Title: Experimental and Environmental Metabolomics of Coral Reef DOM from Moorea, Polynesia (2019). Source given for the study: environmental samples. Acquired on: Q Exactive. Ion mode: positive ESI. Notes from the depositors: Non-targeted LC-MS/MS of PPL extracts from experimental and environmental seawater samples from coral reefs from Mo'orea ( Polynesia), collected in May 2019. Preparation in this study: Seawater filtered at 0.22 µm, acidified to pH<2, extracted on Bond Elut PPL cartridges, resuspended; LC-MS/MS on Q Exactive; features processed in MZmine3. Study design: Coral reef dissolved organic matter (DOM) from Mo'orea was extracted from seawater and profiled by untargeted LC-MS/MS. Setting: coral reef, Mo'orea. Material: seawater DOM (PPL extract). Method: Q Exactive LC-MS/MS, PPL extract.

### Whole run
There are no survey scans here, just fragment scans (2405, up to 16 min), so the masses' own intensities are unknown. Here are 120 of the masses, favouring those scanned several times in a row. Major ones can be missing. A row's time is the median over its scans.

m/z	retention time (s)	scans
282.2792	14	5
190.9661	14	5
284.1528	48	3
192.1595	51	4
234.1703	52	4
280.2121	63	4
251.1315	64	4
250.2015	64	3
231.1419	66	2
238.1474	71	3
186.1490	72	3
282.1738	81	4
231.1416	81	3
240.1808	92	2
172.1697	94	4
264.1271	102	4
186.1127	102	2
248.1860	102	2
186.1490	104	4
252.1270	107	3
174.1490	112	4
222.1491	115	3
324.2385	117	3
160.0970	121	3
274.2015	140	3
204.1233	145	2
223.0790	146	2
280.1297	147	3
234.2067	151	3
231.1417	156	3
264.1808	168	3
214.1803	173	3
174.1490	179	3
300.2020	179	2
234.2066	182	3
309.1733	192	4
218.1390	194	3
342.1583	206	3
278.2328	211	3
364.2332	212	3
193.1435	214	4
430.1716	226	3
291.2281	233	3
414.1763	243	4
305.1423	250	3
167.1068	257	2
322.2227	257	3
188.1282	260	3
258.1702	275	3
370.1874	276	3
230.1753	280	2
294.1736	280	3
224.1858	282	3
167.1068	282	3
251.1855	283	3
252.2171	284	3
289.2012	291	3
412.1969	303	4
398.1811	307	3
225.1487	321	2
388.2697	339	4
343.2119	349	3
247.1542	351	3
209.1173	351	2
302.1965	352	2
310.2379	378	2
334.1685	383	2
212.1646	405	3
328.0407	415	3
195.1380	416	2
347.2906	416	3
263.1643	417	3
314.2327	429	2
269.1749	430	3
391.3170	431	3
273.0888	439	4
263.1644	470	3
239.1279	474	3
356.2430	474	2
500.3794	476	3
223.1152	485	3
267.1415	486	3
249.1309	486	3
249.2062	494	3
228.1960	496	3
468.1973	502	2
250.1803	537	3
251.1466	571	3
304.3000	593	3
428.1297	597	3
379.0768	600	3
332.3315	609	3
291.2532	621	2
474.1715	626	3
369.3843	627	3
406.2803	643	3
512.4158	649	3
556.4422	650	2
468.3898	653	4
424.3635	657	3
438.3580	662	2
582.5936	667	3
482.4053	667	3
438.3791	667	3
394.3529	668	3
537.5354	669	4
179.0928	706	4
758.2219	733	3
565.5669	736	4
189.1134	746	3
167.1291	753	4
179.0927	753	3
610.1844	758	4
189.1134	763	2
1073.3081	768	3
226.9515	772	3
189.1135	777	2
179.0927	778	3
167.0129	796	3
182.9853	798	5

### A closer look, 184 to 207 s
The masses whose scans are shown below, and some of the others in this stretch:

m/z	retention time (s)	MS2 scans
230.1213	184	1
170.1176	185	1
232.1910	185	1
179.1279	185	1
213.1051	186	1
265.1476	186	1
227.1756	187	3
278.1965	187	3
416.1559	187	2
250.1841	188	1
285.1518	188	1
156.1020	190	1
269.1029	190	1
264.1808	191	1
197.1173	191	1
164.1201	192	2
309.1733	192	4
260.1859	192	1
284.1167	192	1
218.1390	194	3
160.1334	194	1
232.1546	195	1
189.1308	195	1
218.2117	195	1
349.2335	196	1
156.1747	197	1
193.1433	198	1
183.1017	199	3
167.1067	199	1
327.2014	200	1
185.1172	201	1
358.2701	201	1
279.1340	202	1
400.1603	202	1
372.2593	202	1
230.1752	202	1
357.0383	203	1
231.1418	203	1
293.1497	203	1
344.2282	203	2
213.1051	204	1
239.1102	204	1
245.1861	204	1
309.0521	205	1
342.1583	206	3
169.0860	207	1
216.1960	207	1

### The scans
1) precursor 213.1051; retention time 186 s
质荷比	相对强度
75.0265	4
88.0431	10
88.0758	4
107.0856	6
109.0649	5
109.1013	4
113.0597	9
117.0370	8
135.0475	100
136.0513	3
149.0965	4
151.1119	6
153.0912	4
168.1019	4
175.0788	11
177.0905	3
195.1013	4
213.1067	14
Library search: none. Formula: undetermined. Low-mass fragments fit 151.1119 C10H15O+, 107.0856 C8H11+.

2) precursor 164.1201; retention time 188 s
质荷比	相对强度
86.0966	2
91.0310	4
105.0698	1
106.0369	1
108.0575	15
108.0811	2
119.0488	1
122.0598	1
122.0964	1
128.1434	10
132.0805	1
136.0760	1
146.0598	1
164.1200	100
C8H19ClN+; most likely C8H18ClN as [M+H]+. No structure assigned. Likely class: Organonitrogen compounds.
Fragment ions:
86.0966 C5H12N+ loss of C3H7Cl
91.0310 C4H8Cl+ loss of C4H11N
108.0575 C4H11ClN+ loss of C4H8
128.1434 C8H18N+ loss of HCl
164.1200 precursor

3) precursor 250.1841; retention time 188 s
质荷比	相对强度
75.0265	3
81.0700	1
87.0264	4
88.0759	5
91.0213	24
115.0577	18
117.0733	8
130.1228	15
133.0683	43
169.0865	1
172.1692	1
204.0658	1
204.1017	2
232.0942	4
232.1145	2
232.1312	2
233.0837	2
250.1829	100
Ion formula probably C12H28NO2S+.
Fragment ions:
75.0265 C3H7S+
87.0264 C4H7S+
88.0759 C4H10NO+
91.0213 C3H7OS+
115.0577 C6H11S+
117.0733 C6H13S+
130.1228 C7H16NO+
133.0683 C6H13OS+
250.1829 precursor

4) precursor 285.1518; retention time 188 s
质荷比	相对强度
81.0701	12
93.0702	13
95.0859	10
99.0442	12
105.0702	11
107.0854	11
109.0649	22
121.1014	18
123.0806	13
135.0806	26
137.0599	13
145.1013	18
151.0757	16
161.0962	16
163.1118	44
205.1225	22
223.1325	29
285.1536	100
Ion formula probably C15H25O3S+. This spectrum alone may not be enough to confirm it.
Fragment ions:
81.0701 C6H9+
93.0702 C7H9+
95.0859 C7H11+
99.0442 C5H7O2+
105.0702 C8H9+
107.0854 C8H11+
109.0649 C7H9O+
121.1014 C9H13+
123.0806 C8H11O+
135.0806 C9H11O+
137.0599 C8H9O2+
145.1013 C11H13+
151.0757 C9H11O2+
161.0962 C11H13O+
163.1118 C11H15O+
205.1225 C13H17O2+
223.1325 C13H19O3+ loss of C2H6S
285.1536 precursor

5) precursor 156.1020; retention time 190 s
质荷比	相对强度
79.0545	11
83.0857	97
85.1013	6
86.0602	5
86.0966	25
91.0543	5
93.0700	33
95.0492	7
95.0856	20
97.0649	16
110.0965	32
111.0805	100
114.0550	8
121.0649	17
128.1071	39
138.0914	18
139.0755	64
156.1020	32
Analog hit: Norepinephrine | NCC(O)c1ccc(O)c(O)c1 | [M+H-H2O]+ | delta +4.0313 | +H4. Ion formula C8H14NO2+. The formula is firmer than the structure.
Fragment ions:
79.0545 C6H7+ loss of C2H7NO2
83.0857 C6H11+ loss of C2H3NO2
85.1013 C6H13+ loss of C2HNO2
91.0543 C7H7+
93.0700 C7H9+ loss of CH5NO2
95.0492 C6H7O+ loss of C2H7NO
95.0856 C7H11+ loss of CH3NO2
97.0649 C6H9O+ loss of C2H5NO
110.0965 C7H12N+ loss of CH2O2
111.0805 C7H11O+ loss of CH3NO
128.1071 C7H14NO+ loss of CO
138.0914 C8H12NO+ loss of H2O
139.0755 C8H11O2+ loss of NH3
156.1020 precursor

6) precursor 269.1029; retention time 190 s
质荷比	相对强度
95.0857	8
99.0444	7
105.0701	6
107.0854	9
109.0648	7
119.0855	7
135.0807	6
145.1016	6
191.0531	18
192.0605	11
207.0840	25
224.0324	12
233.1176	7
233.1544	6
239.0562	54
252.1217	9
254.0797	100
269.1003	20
Ion formula probably C13H17O6+. Possibly formed in the source.
Fragment ions:
95.0857 C7H11+
99.0444 C5H7O2+
105.0701 C8H9+
107.0854 C8H11+
109.0648 C7H9O+
119.0855 C9H11+
135.0807 C9H11O+
145.1016 C11H13+
239.0562 C11H11O6+ loss of C2H6
254.0797 C12H14O6+•
269.1003 precursor

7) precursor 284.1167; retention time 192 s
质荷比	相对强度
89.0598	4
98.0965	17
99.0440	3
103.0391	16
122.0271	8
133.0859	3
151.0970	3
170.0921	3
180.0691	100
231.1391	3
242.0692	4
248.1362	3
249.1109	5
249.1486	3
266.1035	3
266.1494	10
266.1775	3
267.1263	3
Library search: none. Formula candidates: C10H22NO6S+ 0.27. Low-mass fragments fit 103.0391 C4H7O3+, 98.0965 C6H12N+.

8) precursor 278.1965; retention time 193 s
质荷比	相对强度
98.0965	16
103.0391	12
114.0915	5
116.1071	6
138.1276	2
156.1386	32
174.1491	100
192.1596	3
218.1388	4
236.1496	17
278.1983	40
Composition C13H28NO5+; not identified further. Likely class: Carboxylic acids and derivatives.
Fragment ions:
98.0965 C6H12N+
103.0391 C4H7O3+
114.0915 C6H12NO+
116.1071 C6H14NO+
156.1386 C9H18NO+
174.1491 C9H20NO2+
236.1496 C10H22NO5+ loss of C3H6
278.1983 precursor

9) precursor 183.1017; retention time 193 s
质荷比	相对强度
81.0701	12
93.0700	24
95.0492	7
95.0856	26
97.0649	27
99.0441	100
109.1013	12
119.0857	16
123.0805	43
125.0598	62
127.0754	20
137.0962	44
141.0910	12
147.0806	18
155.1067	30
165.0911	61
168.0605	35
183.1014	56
Composition C10H15O3+; not identified further.
Fragment ions:
81.0701 C6H9+
93.0700 C7H9+ loss of C3H6O3
95.0492 C6H7O+ loss of C4H8O2
95.0856 C7H11+ loss of C3H4O3
97.0649 C6H9O+ loss of C4H6O2
99.0441 C5H7O2+ loss of C5H8O
109.1013 C8H13+ loss of C2H2O3
119.0857 C9H11+ loss of CH2O2 + H2O
123.0805 C8H11O+ loss of C2H4O2
125.0598 C7H9O2+ loss of C3H6O
127.0754 C7H11O2+ loss of C3H4O
137.0962 C9H13O+ loss of CH2O2
141.0910 C8H13O2+ loss of C2H2O
147.0806 C10H11O+ loss of 2 H2O
155.1067 C9H15O2+ loss of CO
165.0911 C10H13O2+ loss of H2O
183.1014 precursor

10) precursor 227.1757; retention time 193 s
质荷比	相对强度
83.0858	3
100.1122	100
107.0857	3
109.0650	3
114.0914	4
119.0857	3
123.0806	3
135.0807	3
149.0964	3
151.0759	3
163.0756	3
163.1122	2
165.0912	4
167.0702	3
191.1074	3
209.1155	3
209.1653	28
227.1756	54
Composition C12H23N2O2+; not identified further.
Fragment ions:
100.1122 C6H14N+
114.0914 C6H12NO+
209.1653 C12H21N2O+ loss of H2O
227.1756 precursor

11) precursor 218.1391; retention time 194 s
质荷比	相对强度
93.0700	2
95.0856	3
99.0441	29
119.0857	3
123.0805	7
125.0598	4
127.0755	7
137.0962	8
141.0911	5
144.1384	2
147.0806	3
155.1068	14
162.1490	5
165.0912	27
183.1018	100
Composition C10H20NO4+; not identified further.
Fragment ions:
99.0441 C5H7O2+
123.0805 C8H11O+
125.0598 C7H9O2+
127.0755 C7H11O2+ loss of C3H9NO2
137.0962 C9H13O+
141.0911 C8H13O2+ loss of C2H7NO2
155.1068 C9H15O2+ loss of CH5NO2
162.1490 C8H20NO2+ loss of C2O2
165.0912 C10H13O2+ loss of 2 H2O + NH3
183.1018 C10H15O3+ loss of H2O + NH3

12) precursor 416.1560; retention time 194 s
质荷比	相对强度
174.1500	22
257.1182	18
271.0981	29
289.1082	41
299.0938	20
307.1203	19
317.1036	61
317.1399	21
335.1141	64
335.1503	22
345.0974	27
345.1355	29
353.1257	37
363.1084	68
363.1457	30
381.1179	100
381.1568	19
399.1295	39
Composition C18H26NO10+; not identified further.
Fragment ions:
174.1500 C9H20NO2+
257.1182 C16H17O3+
289.1082 C16H17O5+
345.0974 C18H17O7+
363.1084 C18H19O8+ loss of 2 H2O + NH3
381.1179 C18H21O9+ loss of H2O + NH3
399.1295 C18H23O10+ loss of NH3

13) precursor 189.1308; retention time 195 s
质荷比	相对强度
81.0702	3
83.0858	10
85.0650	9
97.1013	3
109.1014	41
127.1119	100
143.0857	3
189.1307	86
Composition C10H21OS+; not identified further.
Fragment ions:
83.0858 C6H11+
85.0650 C5H9O+
109.1014 C8H13+
127.1119 C8H15O+ loss of C2H6S
189.1307 precursor

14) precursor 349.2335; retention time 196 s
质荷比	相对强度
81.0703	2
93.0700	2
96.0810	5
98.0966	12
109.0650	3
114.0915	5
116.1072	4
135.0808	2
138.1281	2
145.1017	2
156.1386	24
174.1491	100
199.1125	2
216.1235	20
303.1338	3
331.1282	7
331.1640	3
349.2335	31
C16H33N2O6+; most likely C16H32N2O6 as [M+H]+. No structure assigned.
Fragment ions:
96.0810 C6H10N+
98.0966 C6H12N+
114.0915 C6H12NO+
116.1072 C6H14NO+
156.1386 C9H18NO+
174.1491 C9H20NO2+
216.1235 C10H18NO4+
349.2335 precursor

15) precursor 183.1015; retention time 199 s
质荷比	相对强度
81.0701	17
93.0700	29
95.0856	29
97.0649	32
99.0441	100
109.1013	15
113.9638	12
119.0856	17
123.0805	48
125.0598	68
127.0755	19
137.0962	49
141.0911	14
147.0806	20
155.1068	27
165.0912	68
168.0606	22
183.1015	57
Composition C10H15O3+; not identified further.
Fragment ions:
81.0701 C6H9+
93.0700 C7H9+ loss of C3H6O3
95.0856 C7H11+ loss of C3H4O3
97.0649 C6H9O+ loss of C4H6O2
99.0441 C5H7O2+ loss of C5H8O
109.1013 C8H13+ loss of C2H2O3
119.0856 C9H11+ loss of CH2O2 + H2O
123.0805 C8H11O+ loss of C2H4O2
125.0598 C7H9O2+ loss of C3H6O
127.0755 C7H11O2+ loss of C3H4O
137.0962 C9H13O+ loss of CH2O2
141.0911 C8H13O2+ loss of C2H2O
147.0806 C10H11O+ loss of 2 H2O
155.1068 C9H15O2+ loss of CO
165.0912 C10H13O2+ loss of H2O
183.1015 precursor

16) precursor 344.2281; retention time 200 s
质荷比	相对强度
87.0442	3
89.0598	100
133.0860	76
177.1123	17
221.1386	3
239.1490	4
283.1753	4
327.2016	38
Best structure, with high confidence: heptaethylene glycol, OCCOCCOCCOCCOCCOCCOCCO (C14H30O8, [M+NH4]+). Likely class: Organooxygen compounds.
Chance of each structure for C14H30O8 [M+NH4]+:
heptaethylene glycol, OCCOCCOCCOCCOCCOCCOCCO: 0.96
none of these: 0.04
Fragment ions:
89.0598 C4H9O2+
133.0860 C6H13O3+
177.1123 C8H17O4+
327.2016 C14H31O8+ loss of NH3

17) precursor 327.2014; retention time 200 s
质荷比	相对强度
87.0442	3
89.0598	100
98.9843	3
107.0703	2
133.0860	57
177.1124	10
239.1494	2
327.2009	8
Elutes with scan 16, and the two masses fit one molecule, C14H30O8, as [M+NH4]+ there and [M+H]+ here. Best structure, with high confidence: heptaethylene glycol, OCCOCCOCCOCCOCCOCCOCCO (C14H30O8, [M+H]+). Likely class: Organooxygen compounds.
Chance of each structure for C14H30O8 [M+H]+:
heptaethylene glycol, OCCOCCOCCOCCOCCOCCOCCO: 0.98
none of these: 0.02
Fragment ions:
89.0598 C4H9O2+
133.0860 C6H13O3+
177.1124 C8H17O4+
327.2009 precursor

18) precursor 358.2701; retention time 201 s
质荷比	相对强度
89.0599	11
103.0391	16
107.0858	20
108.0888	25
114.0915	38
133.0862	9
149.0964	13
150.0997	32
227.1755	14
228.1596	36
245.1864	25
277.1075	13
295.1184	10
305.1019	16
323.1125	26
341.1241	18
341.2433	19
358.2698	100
C18H36N3O4+; most likely C18H35N3O4 as [M+H]+. No structure assigned.
Chance of each structure for C18H35N3O4 [M+H]+:
6-[6-(6-aminohexanoylamino)hexanoylamino]hexanoic acid, NCCCCCC(=O)NCCCCCC(=O)NCCCCCC(=O)O: 0.53
none of these: 0.47
Fragment ions:
103.0391 C4H7O3+
107.0858 C8H11+
114.0915 C6H12NO+
149.0964 C10H13O+
227.1755 C12H23N2O2+
228.1596 C12H22NO3+
245.1864 C12H25N2O3+
341.2433 C18H33N2O4+ loss of NH3
358.2698 precursor

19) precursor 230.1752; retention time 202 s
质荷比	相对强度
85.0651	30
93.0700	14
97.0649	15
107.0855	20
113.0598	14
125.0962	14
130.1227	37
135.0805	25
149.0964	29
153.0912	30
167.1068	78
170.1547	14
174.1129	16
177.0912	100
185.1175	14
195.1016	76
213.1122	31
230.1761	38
Composition C12H24NO3+; not identified further.
Fragment ions:
85.0651 C5H9O+
93.0700 C7H9+
97.0649 C6H9O+
107.0855 C8H11+
113.0598 C6H9O2+
125.0962 C8H13O+
135.0805 C9H11O+
149.0964 C10H13O+
153.0912 C9H13O2+
167.1068 C10H15O2+
170.1547 C10H20NO+ loss of C2H4O2
174.1129 C8H16NO3+ loss of C4H8
185.1175 C10H17O3+ loss of C2H7N
230.1761 precursor

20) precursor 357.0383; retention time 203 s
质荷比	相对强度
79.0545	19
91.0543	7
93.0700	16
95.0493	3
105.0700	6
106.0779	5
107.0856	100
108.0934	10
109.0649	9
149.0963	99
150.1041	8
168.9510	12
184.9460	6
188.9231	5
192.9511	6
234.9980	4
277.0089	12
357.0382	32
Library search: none. Formula candidates: C16H18ClO3S2+ 0.22. Low-mass fragments fit 149.0963 C10H13O+, 109.0649 C7H9O+, 107.0856 C8H11+, 105.0700 C8H9+, 93.0700 C7H9+, 91.0543 C7H7+, 79.0545 C6H7+.

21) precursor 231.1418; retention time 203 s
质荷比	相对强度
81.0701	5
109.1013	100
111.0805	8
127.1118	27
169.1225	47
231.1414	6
Composition C12H23O2S+; not identified further.
Fragment ions:
81.0701 C6H9+
109.1013 C8H13+
111.0805 C7H11O+
127.1118 C8H15O+
169.1225 C10H17O2+ loss of C2H6S
231.1414 precursor

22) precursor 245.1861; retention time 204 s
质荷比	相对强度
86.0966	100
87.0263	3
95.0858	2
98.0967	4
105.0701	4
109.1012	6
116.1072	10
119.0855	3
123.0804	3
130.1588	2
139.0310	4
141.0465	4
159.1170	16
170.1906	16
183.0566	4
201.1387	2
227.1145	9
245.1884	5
C12H25N2O3+; most likely C12H24N2O3 as [M+H]+. No structure assigned. Likely class: Carboxylic acids and derivatives.
Chance of each structure for C12H24N2O3 [M+H]+:
Leucylleucine, CC(C)CC(N)C(=O)NC(CC(C)C)C(=O)O: 0.24
H-Leu-Ile-OH, CCC(C)C(NC(=O)C(N)CC(C)C)C(=O)O: 0.04
none of these: 0.72
Fragment ions:
86.0966 C5H12N+
109.1012 C8H13+
116.1072 C6H14NO+
170.1906 C11H24N+ loss of CHNO3
245.1884 precursor

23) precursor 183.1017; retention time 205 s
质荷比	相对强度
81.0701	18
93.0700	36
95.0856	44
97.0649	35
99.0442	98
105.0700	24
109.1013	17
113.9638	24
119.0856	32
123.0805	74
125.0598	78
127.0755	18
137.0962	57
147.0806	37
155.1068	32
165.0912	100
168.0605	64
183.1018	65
Composition C10H15O3+; not identified further.
Fragment ions:
81.0701 C6H9+
93.0700 C7H9+ loss of C3H6O3
95.0856 C7H11+ loss of C3H4O3
97.0649 C6H9O+ loss of C4H6O2
99.0442 C5H7O2+ loss of C5H8O
105.0700 C8H9+ loss of C2H6O3
109.1013 C8H13+ loss of C2H2O3
119.0856 C9H11+ loss of CH2O2 + H2O
123.0805 C8H11O+ loss of C2H4O2
125.0598 C7H9O2+ loss of C3H6O
127.0755 C7H11O2+ loss of C3H4O
137.0962 C9H13O+ loss of CH2O2
147.0806 C10H11O+ loss of 2 H2O
155.1068 C9H15O2+ loss of CO
165.0912 C10H13O2+ loss of H2O
183.1018 precursor

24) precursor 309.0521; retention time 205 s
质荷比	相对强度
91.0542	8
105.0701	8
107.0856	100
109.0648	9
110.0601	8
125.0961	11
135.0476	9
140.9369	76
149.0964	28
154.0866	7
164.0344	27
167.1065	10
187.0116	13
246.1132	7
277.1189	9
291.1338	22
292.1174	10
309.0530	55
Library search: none. Formula: undetermined. Low-mass fragments fit 149.0964 C10H13O+, 110.0601 C6H8NO+, 109.0648 C7H9O+, 107.0856 C8H11+, 105.0701 C8H9+, 91.0542 C7H7+.

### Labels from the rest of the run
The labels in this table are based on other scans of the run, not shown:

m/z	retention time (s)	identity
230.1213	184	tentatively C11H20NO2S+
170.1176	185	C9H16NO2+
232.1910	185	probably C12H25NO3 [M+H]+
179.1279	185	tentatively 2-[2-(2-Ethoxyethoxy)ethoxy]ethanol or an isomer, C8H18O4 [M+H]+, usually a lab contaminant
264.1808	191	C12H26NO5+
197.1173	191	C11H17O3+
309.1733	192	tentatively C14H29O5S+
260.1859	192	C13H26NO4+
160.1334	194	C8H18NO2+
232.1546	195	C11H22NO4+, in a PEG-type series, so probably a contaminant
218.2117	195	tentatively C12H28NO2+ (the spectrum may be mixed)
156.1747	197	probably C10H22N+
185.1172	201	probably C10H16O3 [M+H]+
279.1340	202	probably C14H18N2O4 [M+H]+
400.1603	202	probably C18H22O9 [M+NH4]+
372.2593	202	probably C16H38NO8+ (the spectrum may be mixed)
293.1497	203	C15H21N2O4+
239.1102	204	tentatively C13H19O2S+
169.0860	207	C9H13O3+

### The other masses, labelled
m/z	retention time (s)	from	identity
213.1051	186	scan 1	no label
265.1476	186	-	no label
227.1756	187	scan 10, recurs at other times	C12H23N2O2+ (perhaps background, or a peak's tail)
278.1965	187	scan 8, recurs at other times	C13H28NO5+ (perhaps background, or a peak's tail)
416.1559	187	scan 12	C18H26NO10+
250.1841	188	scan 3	tentatively C12H28NO2S+
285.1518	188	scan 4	tentatively C15H25O3S+
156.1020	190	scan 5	C8H14NO2+
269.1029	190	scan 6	tentatively C13H17O6+
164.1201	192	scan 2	probably C8H18ClN [M+H]+
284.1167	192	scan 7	no label
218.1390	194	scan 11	C10H20NO4+
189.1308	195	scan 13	C10H21OS+
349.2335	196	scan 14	probably C16H32N2O6 [M+H]+
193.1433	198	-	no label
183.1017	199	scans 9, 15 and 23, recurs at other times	C10H15O3+ (perhaps background, or a peak's tail)
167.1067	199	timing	probably [M+H-H2O]+ of the molecule that gives 185.1172 (C10H16O3)
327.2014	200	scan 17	heptaethylene glycol, C14H30O8 [M+H]+, usually a lab contaminant
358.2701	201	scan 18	probably C18H35N3O4 [M+H]+
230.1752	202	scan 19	C12H24NO3+
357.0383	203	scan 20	no label
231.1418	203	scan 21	C12H23O2S+
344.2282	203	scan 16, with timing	probably [M+NH4]+ of the molecule that gives 327.2014 (heptaethylene glycol), usually a lab contaminant
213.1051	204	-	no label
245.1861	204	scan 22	probably C12H24N2O3 [M+H]+
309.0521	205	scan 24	no label
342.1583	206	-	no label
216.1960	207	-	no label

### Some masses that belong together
- At 200 s, 2 masses probably come from one molecule, heptaethylene glycol (C14H30O8), usually a lab contaminant: 327.2014 [M+H]+ and 344.2282 [M+NH4]+.
- At 201 s, 2 masses probably come from one molecule, C10H16O3: 185.1172 [M+H]+ and 167.1067 [M+H-H2O]+.